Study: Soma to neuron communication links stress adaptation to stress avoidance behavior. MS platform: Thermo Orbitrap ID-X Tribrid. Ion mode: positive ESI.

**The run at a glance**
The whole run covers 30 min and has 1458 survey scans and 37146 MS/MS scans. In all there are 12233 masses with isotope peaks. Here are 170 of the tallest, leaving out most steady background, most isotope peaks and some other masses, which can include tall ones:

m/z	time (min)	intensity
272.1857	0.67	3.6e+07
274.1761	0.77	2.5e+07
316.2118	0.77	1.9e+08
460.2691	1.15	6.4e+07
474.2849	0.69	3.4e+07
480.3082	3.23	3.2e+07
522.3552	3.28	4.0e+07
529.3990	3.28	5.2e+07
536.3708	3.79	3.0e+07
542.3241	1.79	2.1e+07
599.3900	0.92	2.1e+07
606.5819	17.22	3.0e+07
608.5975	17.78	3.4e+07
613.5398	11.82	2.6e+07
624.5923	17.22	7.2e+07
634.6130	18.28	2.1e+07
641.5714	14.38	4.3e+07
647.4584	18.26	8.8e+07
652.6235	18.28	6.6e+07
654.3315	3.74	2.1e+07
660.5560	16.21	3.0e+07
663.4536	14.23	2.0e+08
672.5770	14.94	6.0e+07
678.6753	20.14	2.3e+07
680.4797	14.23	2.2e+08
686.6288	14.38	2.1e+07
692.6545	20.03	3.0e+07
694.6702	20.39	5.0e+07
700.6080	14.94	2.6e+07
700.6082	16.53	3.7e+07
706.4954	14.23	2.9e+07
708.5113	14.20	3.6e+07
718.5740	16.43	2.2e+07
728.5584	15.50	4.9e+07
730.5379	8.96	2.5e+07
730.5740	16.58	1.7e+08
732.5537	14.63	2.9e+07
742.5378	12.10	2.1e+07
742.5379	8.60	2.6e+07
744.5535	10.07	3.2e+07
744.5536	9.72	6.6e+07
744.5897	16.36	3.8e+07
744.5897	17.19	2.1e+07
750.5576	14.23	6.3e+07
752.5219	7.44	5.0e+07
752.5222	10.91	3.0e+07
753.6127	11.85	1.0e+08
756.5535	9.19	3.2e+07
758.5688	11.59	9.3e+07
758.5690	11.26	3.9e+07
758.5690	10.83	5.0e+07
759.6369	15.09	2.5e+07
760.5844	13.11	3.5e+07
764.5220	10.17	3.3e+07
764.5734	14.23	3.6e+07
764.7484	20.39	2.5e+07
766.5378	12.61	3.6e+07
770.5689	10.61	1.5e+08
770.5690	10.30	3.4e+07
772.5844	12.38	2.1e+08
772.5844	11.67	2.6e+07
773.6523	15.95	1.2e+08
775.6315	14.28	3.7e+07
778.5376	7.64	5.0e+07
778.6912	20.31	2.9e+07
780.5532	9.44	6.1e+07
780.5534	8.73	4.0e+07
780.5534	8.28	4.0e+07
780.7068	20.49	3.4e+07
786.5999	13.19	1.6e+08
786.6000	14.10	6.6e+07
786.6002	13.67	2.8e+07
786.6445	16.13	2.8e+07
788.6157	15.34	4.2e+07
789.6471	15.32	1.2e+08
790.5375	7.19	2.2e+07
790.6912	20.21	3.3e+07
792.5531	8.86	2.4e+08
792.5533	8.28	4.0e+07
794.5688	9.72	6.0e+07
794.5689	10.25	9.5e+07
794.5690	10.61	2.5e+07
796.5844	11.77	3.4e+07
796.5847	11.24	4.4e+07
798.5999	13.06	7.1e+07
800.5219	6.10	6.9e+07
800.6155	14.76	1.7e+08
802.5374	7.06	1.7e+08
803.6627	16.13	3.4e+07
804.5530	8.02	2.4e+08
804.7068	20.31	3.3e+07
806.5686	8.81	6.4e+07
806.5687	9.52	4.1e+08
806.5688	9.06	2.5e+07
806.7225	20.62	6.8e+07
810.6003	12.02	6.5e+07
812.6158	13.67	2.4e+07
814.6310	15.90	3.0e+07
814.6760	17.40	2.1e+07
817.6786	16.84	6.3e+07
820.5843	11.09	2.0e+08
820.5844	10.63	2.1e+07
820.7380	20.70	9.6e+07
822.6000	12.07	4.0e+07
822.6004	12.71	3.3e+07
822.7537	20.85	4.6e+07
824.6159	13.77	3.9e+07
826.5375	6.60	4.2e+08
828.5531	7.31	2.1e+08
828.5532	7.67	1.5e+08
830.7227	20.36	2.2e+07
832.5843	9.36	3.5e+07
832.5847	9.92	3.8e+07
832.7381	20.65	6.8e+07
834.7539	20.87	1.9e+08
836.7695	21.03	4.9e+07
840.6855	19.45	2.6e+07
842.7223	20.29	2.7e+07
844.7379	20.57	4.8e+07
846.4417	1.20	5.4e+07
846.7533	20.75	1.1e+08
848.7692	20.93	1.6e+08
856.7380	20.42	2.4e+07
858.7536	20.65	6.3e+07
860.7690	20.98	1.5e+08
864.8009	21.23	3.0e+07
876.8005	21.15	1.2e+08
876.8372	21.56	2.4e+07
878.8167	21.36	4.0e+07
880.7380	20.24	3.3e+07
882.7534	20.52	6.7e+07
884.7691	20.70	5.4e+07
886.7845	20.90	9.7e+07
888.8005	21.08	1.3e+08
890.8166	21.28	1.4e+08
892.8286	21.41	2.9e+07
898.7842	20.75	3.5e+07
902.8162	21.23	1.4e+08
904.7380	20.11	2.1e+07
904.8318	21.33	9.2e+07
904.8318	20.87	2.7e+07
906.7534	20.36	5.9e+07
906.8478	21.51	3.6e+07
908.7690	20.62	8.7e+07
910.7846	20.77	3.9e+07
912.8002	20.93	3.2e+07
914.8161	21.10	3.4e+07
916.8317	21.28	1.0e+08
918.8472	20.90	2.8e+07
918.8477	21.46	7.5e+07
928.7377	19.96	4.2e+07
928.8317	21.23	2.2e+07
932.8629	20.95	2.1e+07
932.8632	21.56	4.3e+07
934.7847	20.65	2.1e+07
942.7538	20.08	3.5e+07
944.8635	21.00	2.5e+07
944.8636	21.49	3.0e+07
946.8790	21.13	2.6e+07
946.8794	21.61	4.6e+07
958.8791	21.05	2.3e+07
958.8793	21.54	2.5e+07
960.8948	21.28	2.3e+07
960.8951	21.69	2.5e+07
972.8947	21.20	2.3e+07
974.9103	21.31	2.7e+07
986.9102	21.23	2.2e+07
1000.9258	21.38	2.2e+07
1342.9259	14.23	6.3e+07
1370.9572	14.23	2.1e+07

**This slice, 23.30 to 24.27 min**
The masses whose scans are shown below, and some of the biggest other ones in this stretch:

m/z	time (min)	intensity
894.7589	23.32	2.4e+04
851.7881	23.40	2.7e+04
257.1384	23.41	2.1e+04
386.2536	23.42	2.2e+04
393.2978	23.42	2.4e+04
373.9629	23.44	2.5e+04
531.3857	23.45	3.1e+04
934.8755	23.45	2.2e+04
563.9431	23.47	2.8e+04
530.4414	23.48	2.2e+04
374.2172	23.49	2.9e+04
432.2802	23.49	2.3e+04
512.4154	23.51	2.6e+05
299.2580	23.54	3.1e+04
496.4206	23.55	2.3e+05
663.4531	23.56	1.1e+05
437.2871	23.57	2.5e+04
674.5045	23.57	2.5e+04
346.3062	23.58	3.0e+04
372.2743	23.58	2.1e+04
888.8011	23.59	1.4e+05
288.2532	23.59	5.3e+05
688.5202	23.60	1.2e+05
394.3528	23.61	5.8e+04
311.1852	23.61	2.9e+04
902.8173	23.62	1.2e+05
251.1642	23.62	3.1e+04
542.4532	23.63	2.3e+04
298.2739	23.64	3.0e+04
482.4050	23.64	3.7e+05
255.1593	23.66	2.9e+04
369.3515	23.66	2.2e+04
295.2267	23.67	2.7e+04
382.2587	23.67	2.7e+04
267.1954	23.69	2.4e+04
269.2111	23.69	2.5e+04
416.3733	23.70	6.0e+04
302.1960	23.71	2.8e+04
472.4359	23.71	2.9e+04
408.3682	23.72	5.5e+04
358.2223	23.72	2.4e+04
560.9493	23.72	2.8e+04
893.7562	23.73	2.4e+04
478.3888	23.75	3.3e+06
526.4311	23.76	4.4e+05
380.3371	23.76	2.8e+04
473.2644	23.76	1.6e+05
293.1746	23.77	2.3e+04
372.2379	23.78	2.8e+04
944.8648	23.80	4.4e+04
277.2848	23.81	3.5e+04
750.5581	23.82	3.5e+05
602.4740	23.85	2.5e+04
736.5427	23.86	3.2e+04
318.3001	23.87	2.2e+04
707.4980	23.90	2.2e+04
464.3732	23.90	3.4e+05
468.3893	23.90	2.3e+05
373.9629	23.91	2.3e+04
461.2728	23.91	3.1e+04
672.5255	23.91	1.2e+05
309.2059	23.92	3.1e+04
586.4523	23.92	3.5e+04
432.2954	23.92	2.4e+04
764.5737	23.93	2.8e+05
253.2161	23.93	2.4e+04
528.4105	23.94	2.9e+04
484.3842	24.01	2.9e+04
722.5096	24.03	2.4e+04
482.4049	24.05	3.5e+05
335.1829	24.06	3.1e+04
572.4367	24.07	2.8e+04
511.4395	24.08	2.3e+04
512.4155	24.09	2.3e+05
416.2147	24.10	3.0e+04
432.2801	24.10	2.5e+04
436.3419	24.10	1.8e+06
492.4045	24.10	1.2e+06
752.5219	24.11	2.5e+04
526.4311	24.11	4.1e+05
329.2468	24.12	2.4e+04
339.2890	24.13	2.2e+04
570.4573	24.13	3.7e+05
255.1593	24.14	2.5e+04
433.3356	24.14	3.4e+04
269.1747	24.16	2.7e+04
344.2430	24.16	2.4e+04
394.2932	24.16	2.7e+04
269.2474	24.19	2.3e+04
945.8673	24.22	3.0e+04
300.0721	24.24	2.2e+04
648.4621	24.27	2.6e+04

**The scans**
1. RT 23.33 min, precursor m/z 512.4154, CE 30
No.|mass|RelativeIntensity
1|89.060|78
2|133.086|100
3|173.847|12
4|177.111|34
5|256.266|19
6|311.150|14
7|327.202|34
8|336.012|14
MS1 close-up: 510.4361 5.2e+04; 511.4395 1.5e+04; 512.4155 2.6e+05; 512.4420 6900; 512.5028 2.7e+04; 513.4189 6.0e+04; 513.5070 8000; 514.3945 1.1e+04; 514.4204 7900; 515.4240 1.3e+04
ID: Likely formula C26H54O8 ([M+NH4]+, ion C26H58NO8+). (p = 0.94). Class: Organooxygen compounds.
Assigned peaks:
177.111: C8H17O4+
133.086: C6H13O3+
89.060: C4H9O2+

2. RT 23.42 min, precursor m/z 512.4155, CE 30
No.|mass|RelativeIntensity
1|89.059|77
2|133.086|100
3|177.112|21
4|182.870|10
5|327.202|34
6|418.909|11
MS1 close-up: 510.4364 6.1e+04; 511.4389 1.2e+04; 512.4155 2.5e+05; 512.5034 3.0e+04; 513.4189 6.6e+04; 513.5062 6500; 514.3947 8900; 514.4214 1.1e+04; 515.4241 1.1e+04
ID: Likely formula C26H54O8 ([M+NH4]+, ion C26H58NO8+). (p = 0.96).
Assigned peaks:
177.112: C8H17O4+
133.086: C6H13O3+
89.059: C4H9O2+

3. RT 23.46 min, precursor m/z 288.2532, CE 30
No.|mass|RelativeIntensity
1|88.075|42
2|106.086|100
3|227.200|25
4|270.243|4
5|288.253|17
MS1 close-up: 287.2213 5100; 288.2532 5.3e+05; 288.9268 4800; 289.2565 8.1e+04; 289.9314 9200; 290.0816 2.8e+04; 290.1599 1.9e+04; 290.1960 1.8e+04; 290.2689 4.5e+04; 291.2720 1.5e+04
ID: Putatively Lauryl diethanolamide (C16H33NO3, [M+H]+): CCCCCCCCCCCC(=O)N(CCO)CCO The spectrum does not place double bonds or branches.
Assigned peaks:
288.253: C16H34NO3+ (precursor)
270.243: C16H32NO2+ loss of H2O
227.200: C14H27O2+ loss of C2H7NO
106.086: C4H12NO2+ loss of C12H22O
88.075: C4H10NO+

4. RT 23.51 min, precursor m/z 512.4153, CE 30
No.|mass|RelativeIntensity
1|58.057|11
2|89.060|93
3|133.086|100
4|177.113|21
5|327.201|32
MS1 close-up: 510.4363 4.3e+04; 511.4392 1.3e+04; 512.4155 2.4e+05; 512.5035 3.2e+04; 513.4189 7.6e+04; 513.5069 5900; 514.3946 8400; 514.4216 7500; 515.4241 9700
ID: Likely formula C26H54O8 ([M+NH4]+, ion C26H58NO8+). (p = 0.96).
Assigned peaks:
327.201: C14H31O8+ loss of C12H27N
177.113: C8H17O4+
133.086: C6H13O3+
89.060: C4H9O2+

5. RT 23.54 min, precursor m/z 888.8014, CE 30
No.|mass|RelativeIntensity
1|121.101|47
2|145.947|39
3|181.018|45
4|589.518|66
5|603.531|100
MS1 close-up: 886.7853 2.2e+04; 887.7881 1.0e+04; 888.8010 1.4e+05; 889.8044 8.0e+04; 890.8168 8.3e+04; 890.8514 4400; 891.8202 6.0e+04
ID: Level 3: TG 53:3 | C56H102O6 | [M+NH4]+.
Assigned peaks:
589.518: C38H69O4+
121.101: C9H13+

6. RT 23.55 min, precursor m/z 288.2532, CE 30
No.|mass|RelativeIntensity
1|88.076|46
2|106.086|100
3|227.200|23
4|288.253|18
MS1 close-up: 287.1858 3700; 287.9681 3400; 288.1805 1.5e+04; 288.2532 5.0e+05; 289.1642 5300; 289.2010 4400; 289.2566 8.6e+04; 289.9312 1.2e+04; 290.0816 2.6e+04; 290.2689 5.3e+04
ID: Level 2: Lauryl diethanolamide | C16H33NO3 | [M+H]+ | CCCCCCCCCCCC(=O)N(CCO)CCO Branching and double-bond position are not determined by this spectrum.
Assigned peaks:
288.253: C16H34NO3+ (precursor)
227.200: C14H27O2+ loss of C2H7NO
106.086: C4H12NO2+ loss of C12H22O
88.076: C4H10NO+

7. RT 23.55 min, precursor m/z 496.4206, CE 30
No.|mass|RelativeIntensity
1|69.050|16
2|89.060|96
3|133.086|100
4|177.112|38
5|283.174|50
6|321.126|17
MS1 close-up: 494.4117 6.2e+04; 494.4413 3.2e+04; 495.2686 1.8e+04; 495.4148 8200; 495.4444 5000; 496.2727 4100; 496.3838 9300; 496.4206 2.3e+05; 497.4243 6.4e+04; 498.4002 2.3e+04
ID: Likely formula C26H54O7 ([M+NH4]+, ion C26H58NO7+). (p = 0.90).
Assigned peaks:
283.174: C12H27O7+

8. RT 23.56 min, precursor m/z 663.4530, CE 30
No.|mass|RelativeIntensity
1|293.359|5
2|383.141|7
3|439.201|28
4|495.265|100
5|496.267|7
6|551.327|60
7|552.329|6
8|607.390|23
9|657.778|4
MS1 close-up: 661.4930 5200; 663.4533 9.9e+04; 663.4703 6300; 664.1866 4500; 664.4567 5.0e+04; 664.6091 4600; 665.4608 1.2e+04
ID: C42H63O4P, seen as [M+H]+. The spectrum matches Tris(2,4-di-tert-butylphenyl)phosphate, CC(C)(C)c1ccc(OP(=O)(Oc2ccc(C(C)(C)C)cc2C(C)(C)C)Oc2ccc(C(C)(C)C)cc2C(C)(C)C)c(C(C)(C)C)c1 (MSI level 2).
Assigned peaks:
607.390: C38H56O4P+ loss of C4H8
551.327: C34H48O4P+ loss of C8H16
495.265: C30H40O4P+ loss of C12H24
439.201: C26H32O4P+
383.141: C22H24O4P+

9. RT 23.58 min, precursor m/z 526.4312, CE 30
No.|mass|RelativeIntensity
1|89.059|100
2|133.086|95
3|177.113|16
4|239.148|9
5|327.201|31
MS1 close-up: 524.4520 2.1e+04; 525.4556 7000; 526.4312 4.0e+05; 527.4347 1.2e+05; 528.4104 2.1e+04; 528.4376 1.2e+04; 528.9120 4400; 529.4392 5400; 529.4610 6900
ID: Likely formula C27H56O8 ([M+NH4]+, ion C27H60NO8+). (p = 0.99).
Assigned peaks:
327.201: C14H31O8+ loss of C13H29N
239.148: C10H23O6+
Structure candidates for C27H56O8 [M+NH4]+, most likely first:
0.19 CCCCCCCCCCCCCOCCOCCOCCOCCOCCOCCOCCO
0.10 CCCCCCCCCCCC(C)OCCOCCOCCOCCOCCOCCOCCO (in silico)
0.71 something else

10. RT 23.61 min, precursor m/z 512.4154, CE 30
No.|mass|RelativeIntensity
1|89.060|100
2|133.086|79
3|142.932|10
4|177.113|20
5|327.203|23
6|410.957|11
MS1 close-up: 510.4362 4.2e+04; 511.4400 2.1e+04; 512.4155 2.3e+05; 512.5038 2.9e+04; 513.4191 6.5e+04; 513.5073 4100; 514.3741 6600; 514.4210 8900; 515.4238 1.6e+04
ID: Likely formula C26H54O8 ([M+NH4]+, ion C26H58NO8+). (p = 0.96).
Assigned peaks:
133.086: C6H13O3+
89.060: C4H9O2+

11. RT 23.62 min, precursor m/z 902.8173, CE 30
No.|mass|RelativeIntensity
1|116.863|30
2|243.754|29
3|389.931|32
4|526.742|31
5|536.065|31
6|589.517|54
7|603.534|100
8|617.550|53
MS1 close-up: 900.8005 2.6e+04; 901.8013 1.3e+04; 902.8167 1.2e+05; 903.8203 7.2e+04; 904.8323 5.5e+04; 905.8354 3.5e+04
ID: Level 3: TG 54:3 | C57H104O6 | [M+NH4]+. Sum composition; the individual chains are not resolved.
Assigned peaks:
617.550: C40H73O4+
603.534: C39H71O4+
589.517: C38H69O4+

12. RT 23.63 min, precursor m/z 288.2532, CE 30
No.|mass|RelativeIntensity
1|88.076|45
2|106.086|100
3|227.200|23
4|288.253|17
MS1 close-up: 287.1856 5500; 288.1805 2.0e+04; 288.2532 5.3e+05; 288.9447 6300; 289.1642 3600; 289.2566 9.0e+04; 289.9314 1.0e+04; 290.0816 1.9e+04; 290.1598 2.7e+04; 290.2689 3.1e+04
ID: Putatively Lauryl diethanolamide (C16H33NO3, [M+H]+): CCCCCCCCCCCC(=O)N(CCO)CCO Branching and double-bond position are not determined by this spectrum.
Assigned peaks:
288.253: C16H34NO3+ (precursor)
227.200: C14H27O2+ loss of C2H7NO
106.086: C4H12NO2+ loss of C12H22O
88.076: C4H10NO+

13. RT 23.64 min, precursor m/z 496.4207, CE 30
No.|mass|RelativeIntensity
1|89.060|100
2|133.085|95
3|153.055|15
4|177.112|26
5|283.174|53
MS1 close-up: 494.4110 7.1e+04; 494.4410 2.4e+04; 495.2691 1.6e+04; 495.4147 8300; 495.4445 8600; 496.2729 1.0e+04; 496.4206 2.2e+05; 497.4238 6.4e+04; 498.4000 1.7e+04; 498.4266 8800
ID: Likely formula C26H54O7 ([M+NH4]+, ion C26H58NO7+). (p = 0.91).
Assigned peaks:
283.174: C12H27O7+
153.055: C8H9O3+

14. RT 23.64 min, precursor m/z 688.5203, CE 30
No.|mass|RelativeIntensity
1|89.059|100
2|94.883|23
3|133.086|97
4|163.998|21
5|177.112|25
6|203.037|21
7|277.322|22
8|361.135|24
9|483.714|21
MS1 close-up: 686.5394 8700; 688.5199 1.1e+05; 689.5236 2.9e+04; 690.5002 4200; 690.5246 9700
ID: Ion formula C34H74NO12+; adduct and structure open. (p = 0.98).
Assigned peaks:
177.112: C8H17O4+
133.086: C6H13O3+
89.059: C4H9O2+

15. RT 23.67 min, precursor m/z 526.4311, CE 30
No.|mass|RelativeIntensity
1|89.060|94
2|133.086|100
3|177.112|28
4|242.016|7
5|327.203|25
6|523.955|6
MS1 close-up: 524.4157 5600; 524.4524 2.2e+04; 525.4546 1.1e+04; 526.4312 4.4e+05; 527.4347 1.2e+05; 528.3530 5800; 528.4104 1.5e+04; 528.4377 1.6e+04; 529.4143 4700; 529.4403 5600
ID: Likely formula C27H56O8 ([M+NH4]+, ion C27H60NO8+). (p = 0.98). Class: Organooxygen compounds.
Structure candidates for C27H56O8 [M+NH4]+, most likely first:
0.19 CCCCCCCCCCCCCOCCOCCOCCOCCOCCOCCOCCO
0.10 CCCCCCCCCCCC(C)OCCOCCOCCOCCOCCOCCOCCO (in silico)
0.71 something else

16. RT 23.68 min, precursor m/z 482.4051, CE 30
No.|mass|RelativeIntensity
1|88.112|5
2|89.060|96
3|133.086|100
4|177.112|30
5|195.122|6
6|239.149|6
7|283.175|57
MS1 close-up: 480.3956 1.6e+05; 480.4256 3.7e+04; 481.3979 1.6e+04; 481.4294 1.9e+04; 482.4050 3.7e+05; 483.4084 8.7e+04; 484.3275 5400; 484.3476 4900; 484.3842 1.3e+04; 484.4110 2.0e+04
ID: Likely formula C25H52O7 ([M+NH4]+, ion C25H56NO7+). (p = 0.93).
Assigned peaks:
283.175: C12H27O7+ loss of C13H29N
239.149: C10H23O6+
195.122: C8H19O5+
Structure candidates for C25H52O7 [M+NH4]+, most likely first:
0.28 CCCCCCCCCCCCCOCCOCCOCCOCCOCCOCCO
0.06 CCCCCCCCCCCC(C)OCCOCCOCCOCCOCCOCCO (in silico)
0.66 something else

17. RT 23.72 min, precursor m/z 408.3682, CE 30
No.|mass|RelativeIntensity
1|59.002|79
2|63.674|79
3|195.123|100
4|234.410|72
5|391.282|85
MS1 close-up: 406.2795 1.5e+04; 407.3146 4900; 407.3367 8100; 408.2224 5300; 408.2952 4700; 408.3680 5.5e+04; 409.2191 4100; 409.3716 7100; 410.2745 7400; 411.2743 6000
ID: Tentative composition C22H50NO5+. Some main peaks are unassigned, so the spectrum may be mixed.

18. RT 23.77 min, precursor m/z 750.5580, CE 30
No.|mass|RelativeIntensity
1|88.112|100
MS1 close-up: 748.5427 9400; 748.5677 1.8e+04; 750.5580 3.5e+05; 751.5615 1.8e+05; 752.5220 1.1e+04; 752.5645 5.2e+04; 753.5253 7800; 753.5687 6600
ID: Tentative composition C36H80NO14+. Another ion of the same compound would help confirm this. (p = 0.63).
Assigned peaks:
88.112: C5H14N+

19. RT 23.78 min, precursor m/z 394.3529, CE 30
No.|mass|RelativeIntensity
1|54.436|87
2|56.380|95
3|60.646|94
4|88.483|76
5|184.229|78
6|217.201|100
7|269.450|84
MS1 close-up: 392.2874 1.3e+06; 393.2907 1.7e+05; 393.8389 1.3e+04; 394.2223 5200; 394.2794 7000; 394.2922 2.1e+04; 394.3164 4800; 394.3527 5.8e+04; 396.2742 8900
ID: Ion formula C21H48NO5+; adduct and structure open. A better scan would help confirm this. Some main peaks are unassigned, so the spectrum may be mixed.

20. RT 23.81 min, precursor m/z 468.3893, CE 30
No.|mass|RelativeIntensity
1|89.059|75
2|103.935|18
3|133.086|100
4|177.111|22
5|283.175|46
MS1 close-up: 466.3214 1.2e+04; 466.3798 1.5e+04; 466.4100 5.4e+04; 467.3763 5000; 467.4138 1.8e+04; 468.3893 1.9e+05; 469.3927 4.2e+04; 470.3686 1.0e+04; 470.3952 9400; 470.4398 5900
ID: Likely formula C24H50O7 ([M+NH4]+, ion C24H54NO7+). (p = 0.77).
Assigned peaks:
283.175: C12H27O7+ loss of C12H27N
Structure candidates for C24H50O7 [M+NH4]+, most likely first:
0.14 Hexaethylene glycol monododecyl ether, CCCCCCCCCCCCOCCOCCOCCOCCOCCOCCO
0.10 CCCCCCCCCCC(C)OCCOCCOCCOCCOCCOCCO (in silico)
0.05 CC(C)CC(C)CC(CC(C)C)OCCOCCOCCOCCOCCOCCO
0.71 something else

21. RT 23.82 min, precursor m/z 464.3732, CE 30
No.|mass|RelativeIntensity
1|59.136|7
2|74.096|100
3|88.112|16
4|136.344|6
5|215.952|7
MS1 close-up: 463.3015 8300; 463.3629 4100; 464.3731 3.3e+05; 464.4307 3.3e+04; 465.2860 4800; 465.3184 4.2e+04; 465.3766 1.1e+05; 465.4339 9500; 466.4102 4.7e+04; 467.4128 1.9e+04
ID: Ion formula C28H50NO4+; adduct and structure open. (p = 0.91).
Assigned peaks:
88.112: C5H14N+
74.096: C4H12N+

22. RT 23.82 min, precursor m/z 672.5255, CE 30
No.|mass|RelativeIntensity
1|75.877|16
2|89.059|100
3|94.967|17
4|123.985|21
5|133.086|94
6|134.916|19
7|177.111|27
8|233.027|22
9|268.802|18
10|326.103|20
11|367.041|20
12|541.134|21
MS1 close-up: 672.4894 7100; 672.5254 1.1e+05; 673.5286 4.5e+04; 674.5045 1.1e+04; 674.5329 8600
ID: Tentative composition C34H74NO11+. (p = 0.65).
Assigned peaks:
177.111: C8H17O4+
133.086: C6H13O3+
89.059: C4H9O2+

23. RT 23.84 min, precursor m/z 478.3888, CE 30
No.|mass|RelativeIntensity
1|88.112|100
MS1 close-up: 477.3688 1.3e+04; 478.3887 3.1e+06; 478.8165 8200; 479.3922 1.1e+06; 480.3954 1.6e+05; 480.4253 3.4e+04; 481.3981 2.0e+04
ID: Tentative composition C29H52NO4+. (p = 0.90). Class: Steroids and steroid derivatives. A better scan would help confirm this.
Assigned peaks:
88.112: C5H14N+

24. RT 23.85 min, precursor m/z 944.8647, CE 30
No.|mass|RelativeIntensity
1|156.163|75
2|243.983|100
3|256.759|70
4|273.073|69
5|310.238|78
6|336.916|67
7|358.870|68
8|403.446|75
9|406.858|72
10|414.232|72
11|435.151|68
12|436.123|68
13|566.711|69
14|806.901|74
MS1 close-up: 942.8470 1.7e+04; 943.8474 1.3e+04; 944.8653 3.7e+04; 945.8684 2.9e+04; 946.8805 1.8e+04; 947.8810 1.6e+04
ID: Tentative composition C60H114NO6+. A better scan would help confirm this. Some main peaks are unassigned, so the spectrum may be mixed.

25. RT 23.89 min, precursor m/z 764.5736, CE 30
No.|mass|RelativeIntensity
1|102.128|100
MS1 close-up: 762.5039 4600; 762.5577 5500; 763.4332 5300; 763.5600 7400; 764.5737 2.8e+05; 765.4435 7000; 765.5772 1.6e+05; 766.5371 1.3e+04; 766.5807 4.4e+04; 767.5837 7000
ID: Tentative composition C37H82NO14+. Another ion of the same compound would help confirm this. (p = 0.65).
Assigned peaks:
102.128: C6H16N+

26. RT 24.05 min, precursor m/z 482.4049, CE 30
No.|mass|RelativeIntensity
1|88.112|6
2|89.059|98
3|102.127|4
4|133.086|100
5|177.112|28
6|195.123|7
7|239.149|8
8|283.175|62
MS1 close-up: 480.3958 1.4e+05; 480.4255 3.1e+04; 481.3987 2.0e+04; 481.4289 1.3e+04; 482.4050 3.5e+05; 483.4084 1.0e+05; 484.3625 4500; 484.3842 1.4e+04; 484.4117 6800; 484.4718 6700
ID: Likely formula C25H52O7 ([M+NH4]+, ion C25H56NO7+). (p = 0.93).
Assigned peaks:
283.175: C12H27O7+ loss of C13H29N
239.149: C10H23O6+
195.123: C8H19O5+
Structure candidates for C25H52O7 [M+NH4]+, most likely first:
0.28 CCCCCCCCCCCCCOCCOCCOCCOCCOCCOCCO
0.06 CCCCCCCCCCCC(C)OCCOCCOCCOCCOCCOCCO (in silico)
0.66 something else

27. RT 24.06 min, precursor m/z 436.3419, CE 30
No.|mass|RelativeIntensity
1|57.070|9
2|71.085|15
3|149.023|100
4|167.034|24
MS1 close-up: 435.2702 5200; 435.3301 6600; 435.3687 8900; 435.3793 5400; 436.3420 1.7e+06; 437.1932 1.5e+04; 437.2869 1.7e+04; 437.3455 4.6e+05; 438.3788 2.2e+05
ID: Likely formula C26H42O4 ([M+NH4]+, ion C26H46NO4+). (p = 0.96).
Assigned peaks:
167.034: C8H7O4+
149.023: C8H5O3+
71.085: C5H11+
57.070: C4H9+

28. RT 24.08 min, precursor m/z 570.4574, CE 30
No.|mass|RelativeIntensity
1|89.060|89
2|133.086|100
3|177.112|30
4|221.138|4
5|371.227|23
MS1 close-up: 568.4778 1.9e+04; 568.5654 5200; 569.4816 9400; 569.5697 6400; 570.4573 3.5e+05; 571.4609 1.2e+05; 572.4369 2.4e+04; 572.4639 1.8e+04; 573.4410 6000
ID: Likely formula C29H60O9 ([M+NH4]+, ion C29H64NO9+). (p = 0.96). Class: Organooxygen compounds.
Assigned peaks:
371.227: C16H35O9+ loss of C13H29N
221.138: C10H21O5+
177.112: C8H17O4+
133.086: C6H13O3+
89.060: C4H9O2+
Structure candidates for C29H60O9 [M+NH4]+, most likely first:
0.26 CCCCCCCCCCCC(C)OCCOCCOCCOCCOCCOCCOCCOCCO
0.14 CCCCCCCCCCCCCOCCOCCOCCOCCOCCOCCOCCOCCO
0.04 CCCCCCCCCCC(CC)OCCOCCOCCOCCOCCOCCOCCOCCO (in silico)
0.03 CCCCCCC(CCCCCC)OCCOCCOCCOCCOCCOCCOCCOCCO (in silico)
0.53 something else

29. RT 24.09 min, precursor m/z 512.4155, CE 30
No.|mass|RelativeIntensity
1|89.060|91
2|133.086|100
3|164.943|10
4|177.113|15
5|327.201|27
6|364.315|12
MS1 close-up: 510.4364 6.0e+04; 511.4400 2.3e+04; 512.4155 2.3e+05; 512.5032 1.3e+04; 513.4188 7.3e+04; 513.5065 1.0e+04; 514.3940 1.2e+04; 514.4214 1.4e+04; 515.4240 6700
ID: Likely formula C26H54O8 ([M+NH4]+, ion C26H58NO8+). (p = 0.96).
Assigned peaks:
327.201: C14H31O8+ loss of C12H27N
133.086: C6H13O3+
89.060: C4H9O2+

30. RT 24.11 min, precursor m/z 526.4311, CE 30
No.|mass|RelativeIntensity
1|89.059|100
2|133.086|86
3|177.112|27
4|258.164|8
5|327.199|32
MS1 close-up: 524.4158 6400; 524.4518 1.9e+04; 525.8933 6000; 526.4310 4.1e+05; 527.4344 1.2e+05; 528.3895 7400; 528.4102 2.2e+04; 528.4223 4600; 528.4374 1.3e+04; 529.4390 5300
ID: Likely formula C27H56O8 ([M+NH4]+, ion C27H60NO8+). (p = 0.98). Class: Organooxygen compounds.
Structure candidates for C27H56O8 [M+NH4]+, most likely first:
0.19 CCCCCCCCCCCCCOCCOCCOCCOCCOCCOCCOCCO
0.10 CCCCCCCCCCCC(C)OCCOCCOCCOCCOCCOCCOCCO (in silico)
0.71 something else

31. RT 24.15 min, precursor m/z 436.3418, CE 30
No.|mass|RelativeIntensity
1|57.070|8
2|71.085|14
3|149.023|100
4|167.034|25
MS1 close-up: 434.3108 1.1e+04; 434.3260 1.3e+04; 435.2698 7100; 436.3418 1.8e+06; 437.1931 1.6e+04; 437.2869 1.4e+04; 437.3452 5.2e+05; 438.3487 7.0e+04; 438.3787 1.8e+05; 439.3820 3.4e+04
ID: Likely formula C26H42O4 ([M+NH4]+, ion C26H46NO4+). (p = 0.96). Class: Benzene and substituted derivatives.
Assigned peaks:
167.034: C8H7O4+
149.023: C8H5O3+
71.085: C5H11+
57.070: C4H9+

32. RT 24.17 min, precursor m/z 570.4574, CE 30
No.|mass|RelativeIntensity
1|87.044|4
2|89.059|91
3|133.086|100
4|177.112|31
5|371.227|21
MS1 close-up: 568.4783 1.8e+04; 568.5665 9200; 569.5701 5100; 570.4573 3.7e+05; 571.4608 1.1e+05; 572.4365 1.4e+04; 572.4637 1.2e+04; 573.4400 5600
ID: Likely formula C29H60O9 ([M+NH4]+, ion C29H64NO9+). (p = 0.96).
Assigned peaks:
371.227: C16H35O9+ loss of C13H29N
177.112: C8H17O4+
133.086: C6H13O3+
89.059: C4H9O2+
87.044: C4H7O2+
Structure candidates for C29H60O9 [M+NH4]+, most likely first:
0.26 CCCCCCCCCCCC(C)OCCOCCOCCOCCOCCOCCOCCOCCO
0.14 CCCCCCCCCCCCCOCCOCCOCCOCCOCCOCCOCCOCCO
0.04 CCCCCCCCCCC(CC)OCCOCCOCCOCCOCCOCCOCCOCCO (in silico)
0.03 CCCCCCC(CCCCCC)OCCOCCOCCOCCOCCOCCOCCOCCO (in silico)
0.53 something else

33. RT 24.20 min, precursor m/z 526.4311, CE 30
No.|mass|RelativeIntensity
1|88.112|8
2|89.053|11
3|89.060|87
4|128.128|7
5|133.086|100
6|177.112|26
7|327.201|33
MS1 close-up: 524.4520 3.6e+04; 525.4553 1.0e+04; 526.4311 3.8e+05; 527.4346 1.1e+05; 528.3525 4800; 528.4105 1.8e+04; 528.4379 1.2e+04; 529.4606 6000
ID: Likely formula C27H56O8 ([M+NH4]+, ion C27H60NO8+). (p = 0.97).
Assigned peaks:
327.201: C14H31O8+ loss of C13H29N
Structure candidates for C27H56O8 [M+NH4]+, most likely first:
0.19 CCCCCCCCCCCCCOCCOCCOCCOCCOCCOCCOCCO
0.10 CCCCCCCCCCCC(C)OCCOCCOCCOCCOCCOCCOCCO (in silico)
0.71 something else

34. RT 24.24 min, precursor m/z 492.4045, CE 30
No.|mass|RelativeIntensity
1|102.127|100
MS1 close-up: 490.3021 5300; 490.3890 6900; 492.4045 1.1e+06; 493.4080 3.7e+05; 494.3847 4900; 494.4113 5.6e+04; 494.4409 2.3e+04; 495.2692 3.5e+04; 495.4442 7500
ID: Tentative composition C30H54NO4+. (p = 0.59).
Assigned peaks:
102.127: C6H16N+

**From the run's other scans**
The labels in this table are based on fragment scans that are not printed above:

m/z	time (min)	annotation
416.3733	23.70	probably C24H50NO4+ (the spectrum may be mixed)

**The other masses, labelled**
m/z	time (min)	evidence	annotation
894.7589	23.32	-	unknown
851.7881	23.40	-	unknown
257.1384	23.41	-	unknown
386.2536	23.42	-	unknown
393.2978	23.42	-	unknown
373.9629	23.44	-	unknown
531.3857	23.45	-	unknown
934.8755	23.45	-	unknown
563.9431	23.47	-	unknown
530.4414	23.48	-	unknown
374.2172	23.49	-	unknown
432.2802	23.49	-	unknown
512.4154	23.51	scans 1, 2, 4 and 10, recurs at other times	probably C26H54O8 [M+NH4]+ (perhaps background, or a peak's tail)
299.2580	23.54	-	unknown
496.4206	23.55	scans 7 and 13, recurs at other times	probably C26H54O7 [M+NH4]+ (perhaps background, or a peak's tail)
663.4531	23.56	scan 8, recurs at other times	putatively Tris(2,4-di-tert-butylphenyl)phosphate, C42H63O4P [M+H]+, usually a lab contaminant (perhaps background, or a peak's tail)
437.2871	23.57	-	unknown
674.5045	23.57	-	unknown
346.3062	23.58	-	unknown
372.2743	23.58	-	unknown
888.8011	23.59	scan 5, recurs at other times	TG 53:3, C56H102O6 [M+NH4]+ (perhaps background, or a peak's tail)
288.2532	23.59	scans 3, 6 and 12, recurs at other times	putatively Lauryl diethanolamide or an isomer, C16H33NO3 [M+H]+, usually a lab contaminant (perhaps background, or a peak's tail)
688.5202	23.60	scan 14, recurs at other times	C34H74NO12+ (perhaps background, or a peak's tail)
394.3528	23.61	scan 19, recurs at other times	probably C21H48NO5+ (the spectrum may be mixed) (perhaps background, or a peak's tail)
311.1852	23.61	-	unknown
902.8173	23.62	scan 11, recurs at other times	TG 54:3, C57H104O6 [M+NH4]+ (perhaps background, or a peak's tail)
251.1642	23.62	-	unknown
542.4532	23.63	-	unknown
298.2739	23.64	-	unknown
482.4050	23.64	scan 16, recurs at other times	probably C25H52O7 [M+NH4]+ (perhaps background, or a peak's tail)
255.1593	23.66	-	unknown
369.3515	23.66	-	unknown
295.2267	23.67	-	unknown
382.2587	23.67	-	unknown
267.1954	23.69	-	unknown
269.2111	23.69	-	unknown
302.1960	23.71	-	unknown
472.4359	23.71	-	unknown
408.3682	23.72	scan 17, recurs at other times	tentatively C22H50NO5+ (the spectrum may be mixed) (perhaps background, or a peak's tail)
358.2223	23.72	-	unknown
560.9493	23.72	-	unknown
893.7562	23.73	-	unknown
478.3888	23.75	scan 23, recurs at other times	tentatively C29H52NO4+ (perhaps background, or a peak's tail)
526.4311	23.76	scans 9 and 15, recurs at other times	probably C27H56O8 [M+NH4]+ (perhaps background, or a peak's tail)
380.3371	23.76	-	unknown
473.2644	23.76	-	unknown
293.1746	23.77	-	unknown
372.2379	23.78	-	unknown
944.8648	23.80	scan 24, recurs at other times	tentatively C60H114NO6+ (the spectrum may be mixed) (perhaps background, or a peak's tail)
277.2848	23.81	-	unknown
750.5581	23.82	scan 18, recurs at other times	tentatively C36H80NO14+ (perhaps background, or a peak's tail)
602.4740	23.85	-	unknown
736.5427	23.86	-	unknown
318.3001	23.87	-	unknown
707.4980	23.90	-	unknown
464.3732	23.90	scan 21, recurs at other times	C28H50NO4+ (perhaps background, or a peak's tail)
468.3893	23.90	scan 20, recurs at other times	probably C24H50O7 [M+NH4]+ (perhaps background, or a peak's tail)
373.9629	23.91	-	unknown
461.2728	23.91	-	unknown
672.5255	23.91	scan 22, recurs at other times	tentatively C34H74NO11+ (perhaps background, or a peak's tail)
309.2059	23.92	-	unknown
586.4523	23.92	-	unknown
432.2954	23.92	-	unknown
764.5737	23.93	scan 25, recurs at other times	tentatively C37H82NO14+ (perhaps background, or a peak's tail)
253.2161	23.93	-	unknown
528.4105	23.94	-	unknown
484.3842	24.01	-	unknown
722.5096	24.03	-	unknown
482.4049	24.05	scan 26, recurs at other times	probably C25H52O7 [M+NH4]+ (perhaps background, or a peak's tail)
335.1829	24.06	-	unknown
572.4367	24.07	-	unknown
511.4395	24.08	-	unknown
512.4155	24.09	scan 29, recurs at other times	probably C26H54O8 [M+NH4]+ (perhaps background, or a peak's tail)
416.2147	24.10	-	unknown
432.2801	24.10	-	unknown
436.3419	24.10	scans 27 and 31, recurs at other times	probably C26H42O4 [M+NH4]+ (perhaps background, or a peak's tail)
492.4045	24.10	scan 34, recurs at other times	tentatively C30H54NO4+ (perhaps background, or a peak's tail)
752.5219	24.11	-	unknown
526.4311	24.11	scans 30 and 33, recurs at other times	probably C27H56O8 [M+NH4]+ (perhaps background, or a peak's tail)
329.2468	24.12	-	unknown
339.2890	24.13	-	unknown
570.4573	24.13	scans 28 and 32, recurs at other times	probably C29H60O9 [M+NH4]+ (perhaps background, or a peak's tail)
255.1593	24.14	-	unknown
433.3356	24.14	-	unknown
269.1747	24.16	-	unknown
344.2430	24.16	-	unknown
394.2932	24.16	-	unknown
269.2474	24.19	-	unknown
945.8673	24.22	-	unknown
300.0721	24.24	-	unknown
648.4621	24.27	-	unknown